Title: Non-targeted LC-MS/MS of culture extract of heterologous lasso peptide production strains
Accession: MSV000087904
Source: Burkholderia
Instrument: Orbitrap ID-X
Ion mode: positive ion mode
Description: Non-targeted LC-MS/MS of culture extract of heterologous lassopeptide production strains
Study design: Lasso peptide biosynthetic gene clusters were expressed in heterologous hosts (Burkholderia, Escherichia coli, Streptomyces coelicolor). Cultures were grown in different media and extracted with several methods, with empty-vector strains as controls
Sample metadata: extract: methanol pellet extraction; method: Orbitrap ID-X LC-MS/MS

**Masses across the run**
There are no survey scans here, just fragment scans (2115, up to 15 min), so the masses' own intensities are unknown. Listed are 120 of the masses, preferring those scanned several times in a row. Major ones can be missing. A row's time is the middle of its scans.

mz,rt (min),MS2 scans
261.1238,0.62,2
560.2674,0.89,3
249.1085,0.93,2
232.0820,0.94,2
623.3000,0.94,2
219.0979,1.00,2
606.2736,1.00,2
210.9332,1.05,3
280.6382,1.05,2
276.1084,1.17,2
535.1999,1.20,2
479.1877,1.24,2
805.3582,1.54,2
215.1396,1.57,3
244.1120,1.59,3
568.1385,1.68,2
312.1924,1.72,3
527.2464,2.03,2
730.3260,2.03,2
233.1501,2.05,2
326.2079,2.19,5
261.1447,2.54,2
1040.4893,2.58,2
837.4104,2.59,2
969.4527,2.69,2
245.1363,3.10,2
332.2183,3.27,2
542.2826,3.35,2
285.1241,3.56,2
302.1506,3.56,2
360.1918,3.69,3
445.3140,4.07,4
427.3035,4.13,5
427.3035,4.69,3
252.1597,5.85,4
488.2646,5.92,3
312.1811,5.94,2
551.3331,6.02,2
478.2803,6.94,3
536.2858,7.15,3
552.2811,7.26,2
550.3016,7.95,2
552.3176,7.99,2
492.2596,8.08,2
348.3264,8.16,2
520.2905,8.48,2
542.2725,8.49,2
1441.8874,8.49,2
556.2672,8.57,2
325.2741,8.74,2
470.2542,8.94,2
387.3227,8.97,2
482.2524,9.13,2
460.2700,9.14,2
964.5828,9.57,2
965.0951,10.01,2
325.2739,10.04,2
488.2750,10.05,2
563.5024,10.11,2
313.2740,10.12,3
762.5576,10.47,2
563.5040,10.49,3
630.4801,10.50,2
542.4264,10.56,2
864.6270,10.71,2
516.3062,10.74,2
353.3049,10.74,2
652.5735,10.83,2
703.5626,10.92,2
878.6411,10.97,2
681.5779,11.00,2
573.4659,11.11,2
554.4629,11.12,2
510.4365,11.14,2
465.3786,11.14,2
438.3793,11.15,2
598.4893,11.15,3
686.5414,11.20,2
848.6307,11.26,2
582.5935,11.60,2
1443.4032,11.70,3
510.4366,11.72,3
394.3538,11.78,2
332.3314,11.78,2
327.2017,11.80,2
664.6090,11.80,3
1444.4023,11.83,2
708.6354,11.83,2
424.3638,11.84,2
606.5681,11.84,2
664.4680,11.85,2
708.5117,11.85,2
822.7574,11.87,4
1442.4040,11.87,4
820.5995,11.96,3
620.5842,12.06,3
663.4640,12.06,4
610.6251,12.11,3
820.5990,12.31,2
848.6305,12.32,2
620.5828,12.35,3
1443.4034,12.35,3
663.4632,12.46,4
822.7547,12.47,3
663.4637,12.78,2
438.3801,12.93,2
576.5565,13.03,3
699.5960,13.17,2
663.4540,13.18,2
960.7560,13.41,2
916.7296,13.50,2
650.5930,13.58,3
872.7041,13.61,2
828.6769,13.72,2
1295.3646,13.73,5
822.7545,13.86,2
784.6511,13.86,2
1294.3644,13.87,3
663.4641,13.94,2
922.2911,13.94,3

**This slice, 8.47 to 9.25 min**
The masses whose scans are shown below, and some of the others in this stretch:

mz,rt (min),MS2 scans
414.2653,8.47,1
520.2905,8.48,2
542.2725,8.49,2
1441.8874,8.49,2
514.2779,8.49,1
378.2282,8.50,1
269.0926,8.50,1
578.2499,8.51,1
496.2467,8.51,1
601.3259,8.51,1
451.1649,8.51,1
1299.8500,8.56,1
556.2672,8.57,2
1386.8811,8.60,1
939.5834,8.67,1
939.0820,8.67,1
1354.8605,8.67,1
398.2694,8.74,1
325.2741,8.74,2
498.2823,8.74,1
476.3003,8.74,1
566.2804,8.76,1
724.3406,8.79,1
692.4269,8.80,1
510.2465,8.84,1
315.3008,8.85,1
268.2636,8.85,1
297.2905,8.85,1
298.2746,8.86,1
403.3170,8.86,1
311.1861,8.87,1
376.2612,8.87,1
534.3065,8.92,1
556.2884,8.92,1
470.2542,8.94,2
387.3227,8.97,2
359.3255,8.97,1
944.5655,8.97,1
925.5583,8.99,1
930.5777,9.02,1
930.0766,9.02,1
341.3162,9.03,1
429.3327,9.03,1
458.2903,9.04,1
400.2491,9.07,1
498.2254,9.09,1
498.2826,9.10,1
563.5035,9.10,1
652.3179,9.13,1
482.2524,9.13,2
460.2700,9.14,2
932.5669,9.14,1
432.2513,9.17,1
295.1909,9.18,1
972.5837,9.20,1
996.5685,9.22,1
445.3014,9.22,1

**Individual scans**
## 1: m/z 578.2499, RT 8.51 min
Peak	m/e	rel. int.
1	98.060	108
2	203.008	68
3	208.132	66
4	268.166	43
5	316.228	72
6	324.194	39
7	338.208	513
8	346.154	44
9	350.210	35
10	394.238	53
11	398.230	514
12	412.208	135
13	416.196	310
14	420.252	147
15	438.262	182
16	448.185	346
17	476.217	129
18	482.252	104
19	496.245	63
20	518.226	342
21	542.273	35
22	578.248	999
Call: Tentatively Spliceostatin F, CC(=O)OC(C)C=CC(=O)NC1CC(C)C(CC=C(C)C=CC2CC(O)(CCl)CC(CC(=O)O)O2)OC1C or a related isomer (C28H42ClNO8, [M+Na]+).
Possible structures for C28H42ClNO8 [M+Na]+ (probability):
- 41% Spliceostatin F, CC(=O)OC(C)C=CC(=O)NC1CC(C)C(CC=C(C)C=CC2CC(O)(CCl)CC(CC(=O)O)O2)OC1C
- 59% other
Peaks:
- 98.060 C5H8NO+
- 203.008 C6H9ClNaO4+
- 208.132 C12H18NO2+
- 316.228 C20H30NO2+
- 346.154 C18H26ClNNaO2+
- 350.210 C17H33ClNO4+
- 394.238 C25H32NO3+
- 416.196 C22H32ClNNaO3+
- 438.262 C25H37NNaO4+
- 448.185 C22H32ClNNaO5+
- 476.217 C24H36ClNNaO5+
- 518.226 C26H38ClNNaO6+ (loss of C2H4O2)
- 542.273 C28H41NNaO8+ (loss of HCl)
- 578.248 precursor

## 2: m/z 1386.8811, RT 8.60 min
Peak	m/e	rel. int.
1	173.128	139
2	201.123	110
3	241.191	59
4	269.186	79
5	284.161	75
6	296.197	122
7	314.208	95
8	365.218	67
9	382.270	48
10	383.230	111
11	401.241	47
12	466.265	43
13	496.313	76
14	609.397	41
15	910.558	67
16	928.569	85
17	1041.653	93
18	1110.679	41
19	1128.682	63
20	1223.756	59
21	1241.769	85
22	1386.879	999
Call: Small ions: 173.128 C8H17N2O2+.

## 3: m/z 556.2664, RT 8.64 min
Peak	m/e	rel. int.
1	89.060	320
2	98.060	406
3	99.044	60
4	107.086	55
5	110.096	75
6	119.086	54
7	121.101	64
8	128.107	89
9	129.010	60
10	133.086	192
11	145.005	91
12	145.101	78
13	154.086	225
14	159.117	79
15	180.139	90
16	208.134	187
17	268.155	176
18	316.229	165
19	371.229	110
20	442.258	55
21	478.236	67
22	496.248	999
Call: Appears at about the same time as scan 1, and the two masses fit one molecule, C28H42ClNO8, as [M+Na]+ there and [M+H]+ here. The ion is then C28H43ClNO8+.
Possible structures for C28H42ClNO8 [M+H]+ (probability):
- 18% Spliceostatin F, CC(=O)OC(C)C=CC(=O)NC1CC(C)C(CC=C(C)C=CC2CC(O)(CCl)CC(CC(=O)O)O2)OC1C
- 82% other
Peaks:
- 98.060 C5H8NO+
- 99.044 C5H7O2+
- 107.086 C8H11+
- 110.096 C7H12N+
- 119.086 C9H11+
- 121.101 C9H13+
- 128.107 C7H14NO+
- 129.010 C6H6ClO+
- 145.005 C6H6ClO2+
- 145.101 C11H13+
- 154.086 C8H12NO2+
- 159.117 C12H15+
- 180.139 C11H18NO+
- 208.134 C12H18NO2+
- 268.155 C14H22NO4+
- 371.229 C19H33NO6+•
- 442.258 C26H36NO5+
- 478.236 C26H37ClNO5+ (loss of C2H6O3)

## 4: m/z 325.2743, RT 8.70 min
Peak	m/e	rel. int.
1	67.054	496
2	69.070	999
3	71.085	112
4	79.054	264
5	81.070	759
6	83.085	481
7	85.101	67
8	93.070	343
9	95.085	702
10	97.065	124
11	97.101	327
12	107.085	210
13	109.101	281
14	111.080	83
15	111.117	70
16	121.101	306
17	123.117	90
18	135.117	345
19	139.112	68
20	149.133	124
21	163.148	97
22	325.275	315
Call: C20H37O3+; most likely C20H38O4 as [M+H-H2O]+. No structure assigned.
Peaks:
- 67.054 C5H7+
- 69.070 C5H9+
- 71.085 C5H11+
- 79.054 C6H7+
- 81.070 C6H9+
- 83.085 C6H11+
- 85.101 C6H13+
- 93.070 C7H9+
- 95.085 C7H11+
- 97.065 C6H9O+
- 97.101 C7H13+
- 107.085 C8H11+
- 109.101 C8H13+
- 111.080 C7H11O+
- 111.117 C8H15+
- 121.101 C9H13+
- 123.117 C9H15+
- 135.117 C10H15+
- 139.112 C9H15O+
- 149.133 C11H17+
- 163.148 C12H19+
- 325.275 precursor

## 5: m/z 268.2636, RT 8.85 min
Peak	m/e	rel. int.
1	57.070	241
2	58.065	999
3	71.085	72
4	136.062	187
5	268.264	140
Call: The ion is C17H34NO+.
Peaks:
- 57.070 C4H9+
- 58.065 C3H8N+
- 71.085 C5H11+
- 268.264 precursor

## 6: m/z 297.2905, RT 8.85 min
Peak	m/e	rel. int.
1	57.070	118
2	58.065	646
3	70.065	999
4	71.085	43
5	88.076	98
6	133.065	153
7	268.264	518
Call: The ion is C18H37N2O+.
Peaks:
- 57.070 C4H9+
- 58.065 C3H8N+
- 70.065 C4H8N+
- 71.085 C5H11+
- 88.076 C4H10NO+
- 268.264 C17H34NO+ (loss of CH3N)

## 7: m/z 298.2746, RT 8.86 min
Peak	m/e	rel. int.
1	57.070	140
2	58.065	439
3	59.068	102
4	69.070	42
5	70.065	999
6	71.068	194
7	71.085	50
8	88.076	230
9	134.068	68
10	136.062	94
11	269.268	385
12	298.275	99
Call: The ion is C18H36NO2+.
Peaks:
- 57.070 C4H9+
- 58.065 C3H8N+
- 69.070 C5H9+
- 70.065 C4H8N+
- 71.085 C5H11+
- 88.076 C4H10NO+
- 298.275 precursor

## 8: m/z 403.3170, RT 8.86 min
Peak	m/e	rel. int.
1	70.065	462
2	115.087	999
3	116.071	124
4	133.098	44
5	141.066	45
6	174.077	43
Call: C21H43N2O5+; most likely C21H42N2O5 as [M+H]+. No structure assigned.
Possible structures for C21H42N2O5 [M+H]+ (probability):
- 13% CCCCCCCCCCCCCC(O)C(O)C(=O)NC(CCCN)C(=O)O (in silico)
- 7% NCCCC(NC(=O)CC(O)CCCCCCCCCCCCCO)C(=O)O (in silico)
- 80% other
Peaks:
- 70.065 C4H8N+
- 115.087 C5H11N2O+
- 116.071 C5H10NO2+
- 133.098 C5H13N2O2+
- 141.066 C6H9N2O2+
- 174.077 C7H12NO4+

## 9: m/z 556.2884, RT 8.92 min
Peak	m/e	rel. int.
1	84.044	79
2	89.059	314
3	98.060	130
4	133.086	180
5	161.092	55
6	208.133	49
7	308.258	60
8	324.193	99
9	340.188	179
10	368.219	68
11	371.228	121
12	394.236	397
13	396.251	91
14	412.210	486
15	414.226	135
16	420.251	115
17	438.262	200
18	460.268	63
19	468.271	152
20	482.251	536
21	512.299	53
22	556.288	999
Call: C29H43NNaO8+; most likely C29H43NO8 as [M+Na]+. No structure assigned.
Peaks:
- 84.044 C4H6NO+
- 98.060 C5H8NO+
- 208.133 C12H18NO2+
- 308.258 C19H34NO2+
- 324.193 C19H27NNaO2+
- 340.188 C19H27NNaO3+
- 368.219 C21H31NNaO3+
- 394.236 C23H33NNaO3+
- 396.251 C23H35NNaO3+
- 420.251 C25H35NNaO3+
- 468.271 C26H39NNaO5+ (loss of C3H4O3)
- 482.251 C26H37NNaO6+ (loss of C3H6O2)
- 512.299 C28H43NNaO6+ (loss of CO2)
- 556.288 precursor

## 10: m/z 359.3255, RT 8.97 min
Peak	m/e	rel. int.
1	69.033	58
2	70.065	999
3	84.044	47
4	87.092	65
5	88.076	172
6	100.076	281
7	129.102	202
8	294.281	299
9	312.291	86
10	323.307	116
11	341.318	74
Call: Best ion formula, uncertain: C20H43N2O3+.
Peaks:
- 69.033 C4H5O+
- 70.065 C4H8N+
- 84.044 C4H6NO+
- 87.092 C4H11N2+
- 88.076 C4H10NO+
- 100.076 C5H10NO+
- 129.102 C6H13N2O+
- 312.291 C19H38NO2+ (loss of CH5NO)

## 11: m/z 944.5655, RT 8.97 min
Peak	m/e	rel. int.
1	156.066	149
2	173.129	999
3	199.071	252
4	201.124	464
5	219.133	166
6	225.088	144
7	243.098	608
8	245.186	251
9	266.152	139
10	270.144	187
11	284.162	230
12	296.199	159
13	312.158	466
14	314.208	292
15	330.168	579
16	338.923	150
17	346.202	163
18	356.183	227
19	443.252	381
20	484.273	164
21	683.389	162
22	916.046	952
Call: Small ions: 173.129 C8H17N2O2+, 156.066 C7H10NO3+.

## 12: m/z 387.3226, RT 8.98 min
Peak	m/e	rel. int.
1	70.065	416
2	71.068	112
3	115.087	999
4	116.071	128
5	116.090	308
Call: Tentatively 3-hydroxyhexadecanoyl ornithine, CCCCCCCCCCCCCC(O)CC(=O)NC(CCCN)C(=O)O or a related isomer (C21H42N2O4, [M+H]+).
Peaks:
- 70.065 C4H8N+
- 115.087 C5H11N2O+
- 116.071 C5H10NO2+

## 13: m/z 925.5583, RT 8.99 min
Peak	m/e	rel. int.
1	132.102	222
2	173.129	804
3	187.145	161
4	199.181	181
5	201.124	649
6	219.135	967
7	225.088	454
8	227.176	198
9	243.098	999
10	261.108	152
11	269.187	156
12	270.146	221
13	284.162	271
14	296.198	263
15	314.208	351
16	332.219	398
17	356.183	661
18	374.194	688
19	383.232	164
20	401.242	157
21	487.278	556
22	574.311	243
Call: Small ions: 173.129 C8H17N2O2+, 132.102 C6H14NO2+.

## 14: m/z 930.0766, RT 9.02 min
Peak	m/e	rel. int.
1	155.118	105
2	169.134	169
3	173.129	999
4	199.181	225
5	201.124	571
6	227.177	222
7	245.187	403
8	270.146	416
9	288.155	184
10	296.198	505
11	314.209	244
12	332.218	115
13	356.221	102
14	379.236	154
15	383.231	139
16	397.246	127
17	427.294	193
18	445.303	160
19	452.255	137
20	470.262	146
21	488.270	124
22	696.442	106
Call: Small ions: 173.129 C8H17N2O2+, 169.134 C9H17N2O+, 155.118 C8H15N2O+.

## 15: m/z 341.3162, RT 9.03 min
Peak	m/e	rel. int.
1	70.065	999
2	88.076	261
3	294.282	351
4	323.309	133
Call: C20H41N2O2+; most likely C20H40N2O2 as [M+H]+. No structure assigned.
Peaks:
- 70.065 C4H8N+
- 88.076 C4H10NO+

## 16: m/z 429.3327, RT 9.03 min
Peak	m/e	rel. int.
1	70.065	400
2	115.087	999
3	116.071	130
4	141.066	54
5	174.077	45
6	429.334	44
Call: C23H45N2O5+; most likely C23H44N2O5 as [M+H]+. No structure assigned.
Peaks:
- 70.065 C4H8N+
- 115.087 C5H11N2O+
- 116.071 C5H10NO2+
- 141.066 C6H9N2O2+
- 174.077 C7H12NO4+
- 429.334 precursor

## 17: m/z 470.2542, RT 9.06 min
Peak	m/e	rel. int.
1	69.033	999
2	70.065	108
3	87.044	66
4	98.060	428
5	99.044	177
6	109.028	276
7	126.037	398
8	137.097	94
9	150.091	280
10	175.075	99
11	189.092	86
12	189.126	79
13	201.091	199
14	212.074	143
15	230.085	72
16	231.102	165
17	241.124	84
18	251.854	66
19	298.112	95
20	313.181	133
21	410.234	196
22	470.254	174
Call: Best ion formula, uncertain: C27H36NO6+. This scan alone may not settle the call.
Peaks:
- 69.033 C4H5O+
- 70.065 C4H8N+
- 87.044 C4H7O2+
- 98.060 C5H8NO+
- 99.044 C5H7O2+
- 109.028 C6H5O2+
- 137.097 C9H13O+
- 150.091 C9H12NO+
- 175.075 C11H11O2+
- 189.092 C12H13O2+
- 201.091 C13H13O2+
- 231.102 C14H15O3+
- 410.234 C25H32NO4+ (loss of C2H4O2)
- 470.254 precursor

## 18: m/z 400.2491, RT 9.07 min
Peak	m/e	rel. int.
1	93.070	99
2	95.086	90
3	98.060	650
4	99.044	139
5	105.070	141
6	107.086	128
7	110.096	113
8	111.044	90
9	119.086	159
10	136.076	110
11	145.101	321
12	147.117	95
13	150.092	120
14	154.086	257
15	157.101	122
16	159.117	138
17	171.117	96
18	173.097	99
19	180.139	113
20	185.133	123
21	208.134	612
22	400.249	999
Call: The ion is C24H34NO4+.
Peaks:
- 93.070 C7H9+
- 95.086 C7H11+
- 98.060 C5H8NO+
- 99.044 C5H7O2+
- 105.070 C8H9+
- 107.086 C8H11+
- 110.096 C7H12N+
- 111.044 C6H7O2+
- 119.086 C9H11+
- 136.076 C8H10NO+
- 145.101 C11H13+
- 147.117 C11H15+
- 150.092 C9H12NO+
- 154.086 C8H12NO2+
- 157.101 C12H13+
- 159.117 C12H15+
- 171.117 C13H15+
- 173.097 C12H13O+
- 180.139 C11H18NO+
- 185.133 C14H17+
- 208.134 C12H18NO2+
- 400.249 precursor

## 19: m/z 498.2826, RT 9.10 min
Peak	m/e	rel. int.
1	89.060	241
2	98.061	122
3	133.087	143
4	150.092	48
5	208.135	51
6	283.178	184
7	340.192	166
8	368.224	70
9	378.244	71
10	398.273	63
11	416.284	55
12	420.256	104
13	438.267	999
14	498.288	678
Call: Small ions: 98.061 C5H8NO+, 89.060 C4H9O2+. Commonly read as 89.060 (polyethylene glycol unit), though other structures fit.

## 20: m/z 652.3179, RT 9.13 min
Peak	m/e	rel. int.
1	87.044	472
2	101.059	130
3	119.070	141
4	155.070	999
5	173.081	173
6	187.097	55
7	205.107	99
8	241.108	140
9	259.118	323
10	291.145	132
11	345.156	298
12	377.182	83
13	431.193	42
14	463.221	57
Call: The ion is C29H50NO15+.
Peaks:
- 87.044 C4H7O2+
- 101.059 C5H9O2+
- 119.070 C5H11O3+
- 155.070 C8H11O3+
- 173.081 C8H13O4+
- 187.097 C9H15O4+
- 205.107 C9H17O5+
- 259.118 C12H19O6+
- 291.145 C13H23O7+
- 345.156 C19H23NO5+•

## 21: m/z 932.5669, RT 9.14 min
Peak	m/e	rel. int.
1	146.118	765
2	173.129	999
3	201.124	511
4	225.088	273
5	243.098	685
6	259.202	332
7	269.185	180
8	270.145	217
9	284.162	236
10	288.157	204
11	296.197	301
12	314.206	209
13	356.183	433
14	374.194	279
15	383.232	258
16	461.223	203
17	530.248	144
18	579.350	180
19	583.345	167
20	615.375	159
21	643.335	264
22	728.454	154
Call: Small ions: 173.129 C8H17N2O2+, 146.118 C7H16NO2+.

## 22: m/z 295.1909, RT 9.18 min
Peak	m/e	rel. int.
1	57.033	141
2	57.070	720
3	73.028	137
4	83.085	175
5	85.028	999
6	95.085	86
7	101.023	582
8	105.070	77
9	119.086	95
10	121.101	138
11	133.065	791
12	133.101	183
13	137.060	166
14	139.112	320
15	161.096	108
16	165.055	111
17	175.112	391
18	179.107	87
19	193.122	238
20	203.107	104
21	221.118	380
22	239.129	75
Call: The ion is C17H27O4+.
Peaks:
- 57.033 C3H5O+
- 57.070 C4H9+
- 73.028 C3H5O2+
- 83.085 C6H11+
- 85.028 C4H5O2+
- 95.085 C7H11+
- 101.023 C4H5O3+
- 105.070 C8H9+
- 119.086 C9H11+
- 121.101 C9H13+
- 133.065 C9H9O+
- 133.101 C10H13+
- 137.060 C8H9O2+
- 139.112 C9H15O+
- 161.096 C11H13O+
- 165.055 C9H9O3+
- 175.112 C12H15O+
- 179.107 C11H15O2+
- 193.122 C12H17O2+
- 221.118 C13H17O3+ (loss of C4H10O)

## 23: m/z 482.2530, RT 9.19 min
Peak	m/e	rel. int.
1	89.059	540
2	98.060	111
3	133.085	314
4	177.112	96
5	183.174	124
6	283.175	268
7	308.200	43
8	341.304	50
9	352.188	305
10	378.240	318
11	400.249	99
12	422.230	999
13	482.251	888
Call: [M+Na]+ of C26H37NO6; best candidate, uncertain: Spliceostatin E, CC(=O)OC(C)C=CC(=O)NC1CC(C)C(CC=C(C)C=CC2CC(C)=CC(=O)O2)OC1C.
Possible structures for C26H37NO6 [M+Na]+ (probability):
- 63% Spliceostatin E, CC(=O)OC(C)C=CC(=O)NC1CC(C)C(CC=C(C)C=CC2CC(C)=CC(=O)O2)OC1C
- 37% other
Peaks:
- 98.060 C5H8NO+
- 183.174 C12H23O+
- 308.200 C21H26NO+
- 352.188 C20H27NNaO3+
- 378.240 C23H33NNaO2+
- 400.249 C24H34NO4+ (loss of C2H3NaO2)
- 422.230 C24H33NNaO4+ (loss of C2H4O2)
- 482.251 precursor

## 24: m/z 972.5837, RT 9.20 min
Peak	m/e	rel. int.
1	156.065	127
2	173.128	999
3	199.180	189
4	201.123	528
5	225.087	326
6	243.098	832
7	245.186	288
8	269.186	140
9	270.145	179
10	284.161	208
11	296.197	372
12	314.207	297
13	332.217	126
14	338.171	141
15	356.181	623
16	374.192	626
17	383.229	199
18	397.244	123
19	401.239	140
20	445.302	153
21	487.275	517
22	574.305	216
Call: Small ions: 173.128 C8H17N2O2+, 156.065 C7H10NO3+.

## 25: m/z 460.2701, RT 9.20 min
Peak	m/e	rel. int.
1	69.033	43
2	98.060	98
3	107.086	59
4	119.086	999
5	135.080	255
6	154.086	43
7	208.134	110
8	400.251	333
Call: Elutes with scan 23, and the two masses fit one molecule, C26H37NO6, as [M+Na]+ there and [M+H]+ here. The ion is then C26H38NO6+.
Peaks:
- 69.033 C4H5O+
- 98.060 C5H8NO+
- 107.086 C8H11+
- 119.086 C9H11+
- 135.080 C9H11O+
- 154.086 C8H12NO2+
- 208.134 C12H18NO2+

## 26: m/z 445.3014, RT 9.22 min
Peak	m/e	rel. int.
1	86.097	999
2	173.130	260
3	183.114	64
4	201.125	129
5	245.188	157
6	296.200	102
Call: C21H41N4O6+; most likely C21H40N4O6 as [M+H]+. No structure assigned.
Peaks:
- 86.097 C5H12N+
- 201.125 C12H15N3+•
- 296.200 C20H26NO+

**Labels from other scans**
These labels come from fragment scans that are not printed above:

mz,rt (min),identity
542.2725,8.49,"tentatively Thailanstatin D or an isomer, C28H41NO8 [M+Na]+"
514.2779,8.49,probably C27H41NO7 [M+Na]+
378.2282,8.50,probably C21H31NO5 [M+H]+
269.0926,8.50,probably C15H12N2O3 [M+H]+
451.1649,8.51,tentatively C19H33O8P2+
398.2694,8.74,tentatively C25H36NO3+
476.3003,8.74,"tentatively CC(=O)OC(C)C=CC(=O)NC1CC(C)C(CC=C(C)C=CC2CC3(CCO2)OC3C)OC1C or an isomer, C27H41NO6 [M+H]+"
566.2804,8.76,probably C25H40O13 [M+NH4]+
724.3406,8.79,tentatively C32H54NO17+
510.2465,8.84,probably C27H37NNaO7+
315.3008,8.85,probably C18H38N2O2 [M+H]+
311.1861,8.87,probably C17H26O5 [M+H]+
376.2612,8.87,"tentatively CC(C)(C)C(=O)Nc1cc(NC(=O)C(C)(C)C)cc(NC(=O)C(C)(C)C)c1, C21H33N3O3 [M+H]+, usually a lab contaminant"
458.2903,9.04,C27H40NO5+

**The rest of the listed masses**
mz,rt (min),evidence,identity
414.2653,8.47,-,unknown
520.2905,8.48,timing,probably [M+H]+ of the molecule that gives 542.2725 (tentatively Thailanstatin D or an isomer)
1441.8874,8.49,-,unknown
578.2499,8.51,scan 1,"tentatively Spliceostatin F or an isomer, C28H42ClNO8 [M+Na]+"
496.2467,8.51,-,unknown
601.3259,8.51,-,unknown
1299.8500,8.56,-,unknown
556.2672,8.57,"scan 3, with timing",probably [M+H]+ of the molecule that gives 578.2499 (tentatively Spliceostatin F or an isomer)
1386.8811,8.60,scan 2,unknown
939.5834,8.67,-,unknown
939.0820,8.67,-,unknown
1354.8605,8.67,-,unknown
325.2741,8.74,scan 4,probably C20H38O4 [M+H-H2O]+
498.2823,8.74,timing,probably [M+Na]+ of the molecule that gives 476.3003 (C27H41NO6)
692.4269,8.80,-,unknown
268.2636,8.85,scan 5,C17H34NO+
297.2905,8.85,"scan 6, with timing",probably [M+H-H2O]+ of the molecule that gives 315.3008 (C18H38N2O2)
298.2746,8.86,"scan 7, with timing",probably [M+H-NH3]+ of the molecule that gives 315.3008 (C18H38N2O2)
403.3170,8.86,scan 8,probably C21H42N2O5 [M+H]+
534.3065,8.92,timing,probably [M+H]+ of the molecule that gives 556.2884 (C29H43NO8)
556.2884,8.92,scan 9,probably C29H43NO8 [M+Na]+
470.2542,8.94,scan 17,tentatively C27H36NO6+
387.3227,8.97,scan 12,"tentatively 3-hydroxyhexadecanoyl ornithine or an isomer, C21H42N2O4 [M+H]+"
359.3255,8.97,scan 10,tentatively C20H43N2O3+
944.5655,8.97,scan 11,unknown
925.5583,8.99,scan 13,unknown
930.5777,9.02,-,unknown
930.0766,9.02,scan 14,unknown
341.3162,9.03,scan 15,probably C20H40N2O2 [M+H]+
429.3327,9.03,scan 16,probably C23H44N2O5 [M+H]+
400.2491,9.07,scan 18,C24H34NO4+
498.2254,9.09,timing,probably [M+K]+ of the molecule that gives 482.2524 (tentatively Spliceostatin E)
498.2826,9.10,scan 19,unknown
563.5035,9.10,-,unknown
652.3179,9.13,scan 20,C29H50NO15+
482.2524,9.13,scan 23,"tentatively Spliceostatin E, C26H37NO6 [M+Na]+"
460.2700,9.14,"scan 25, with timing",probably [M+H]+ of the molecule that gives 482.2524 (tentatively Spliceostatin E)
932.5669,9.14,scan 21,unknown
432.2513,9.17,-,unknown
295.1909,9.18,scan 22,C17H27O4+
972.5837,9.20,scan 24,unknown
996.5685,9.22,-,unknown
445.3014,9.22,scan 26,probably C21H40N4O6 [M+H]+

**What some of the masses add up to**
- At 8.49 min, 2 masses probably come from one molecule, tentatively Thailanstatin D or an isomer (C28H41NO8): 542.2725 [M+Na]+ and 520.2905 [M+H]+.
- At 8.51 min, 2 masses probably come from one molecule, tentatively Spliceostatin F or an isomer (C28H42ClNO8): 578.2499 [M+Na]+ and 556.2672 [M+H]+.
- At 8.74 min, 2 masses probably come from one molecule, tentatively CC(=O)OC(C)C=CC(=O)NC1CC(C)C(CC=C(C)C=CC2CC3(CCO2)OC3C)OC1C or an isomer (C27H41NO6): 476.3003 [M+H]+ and 498.2823 [M+Na]+.
- At 8.85 min, 3 masses probably come from one molecule, C18H38N2O2: 315.3008 [M+H]+, 297.2905 [M+H-H2O]+ and 298.2746 [M+H-NH3]+.
- At 8.92 min, 2 masses probably come from one molecule, C29H43NO8: 556.2884 [M+Na]+ and 534.3065 [M+H]+.
- At 9.13 min, 3 masses probably come from one molecule, tentatively Spliceostatin E (C26H37NO6): 482.2524 [M+Na]+, 460.2700 [M+H]+ and 498.2254 [M+K]+.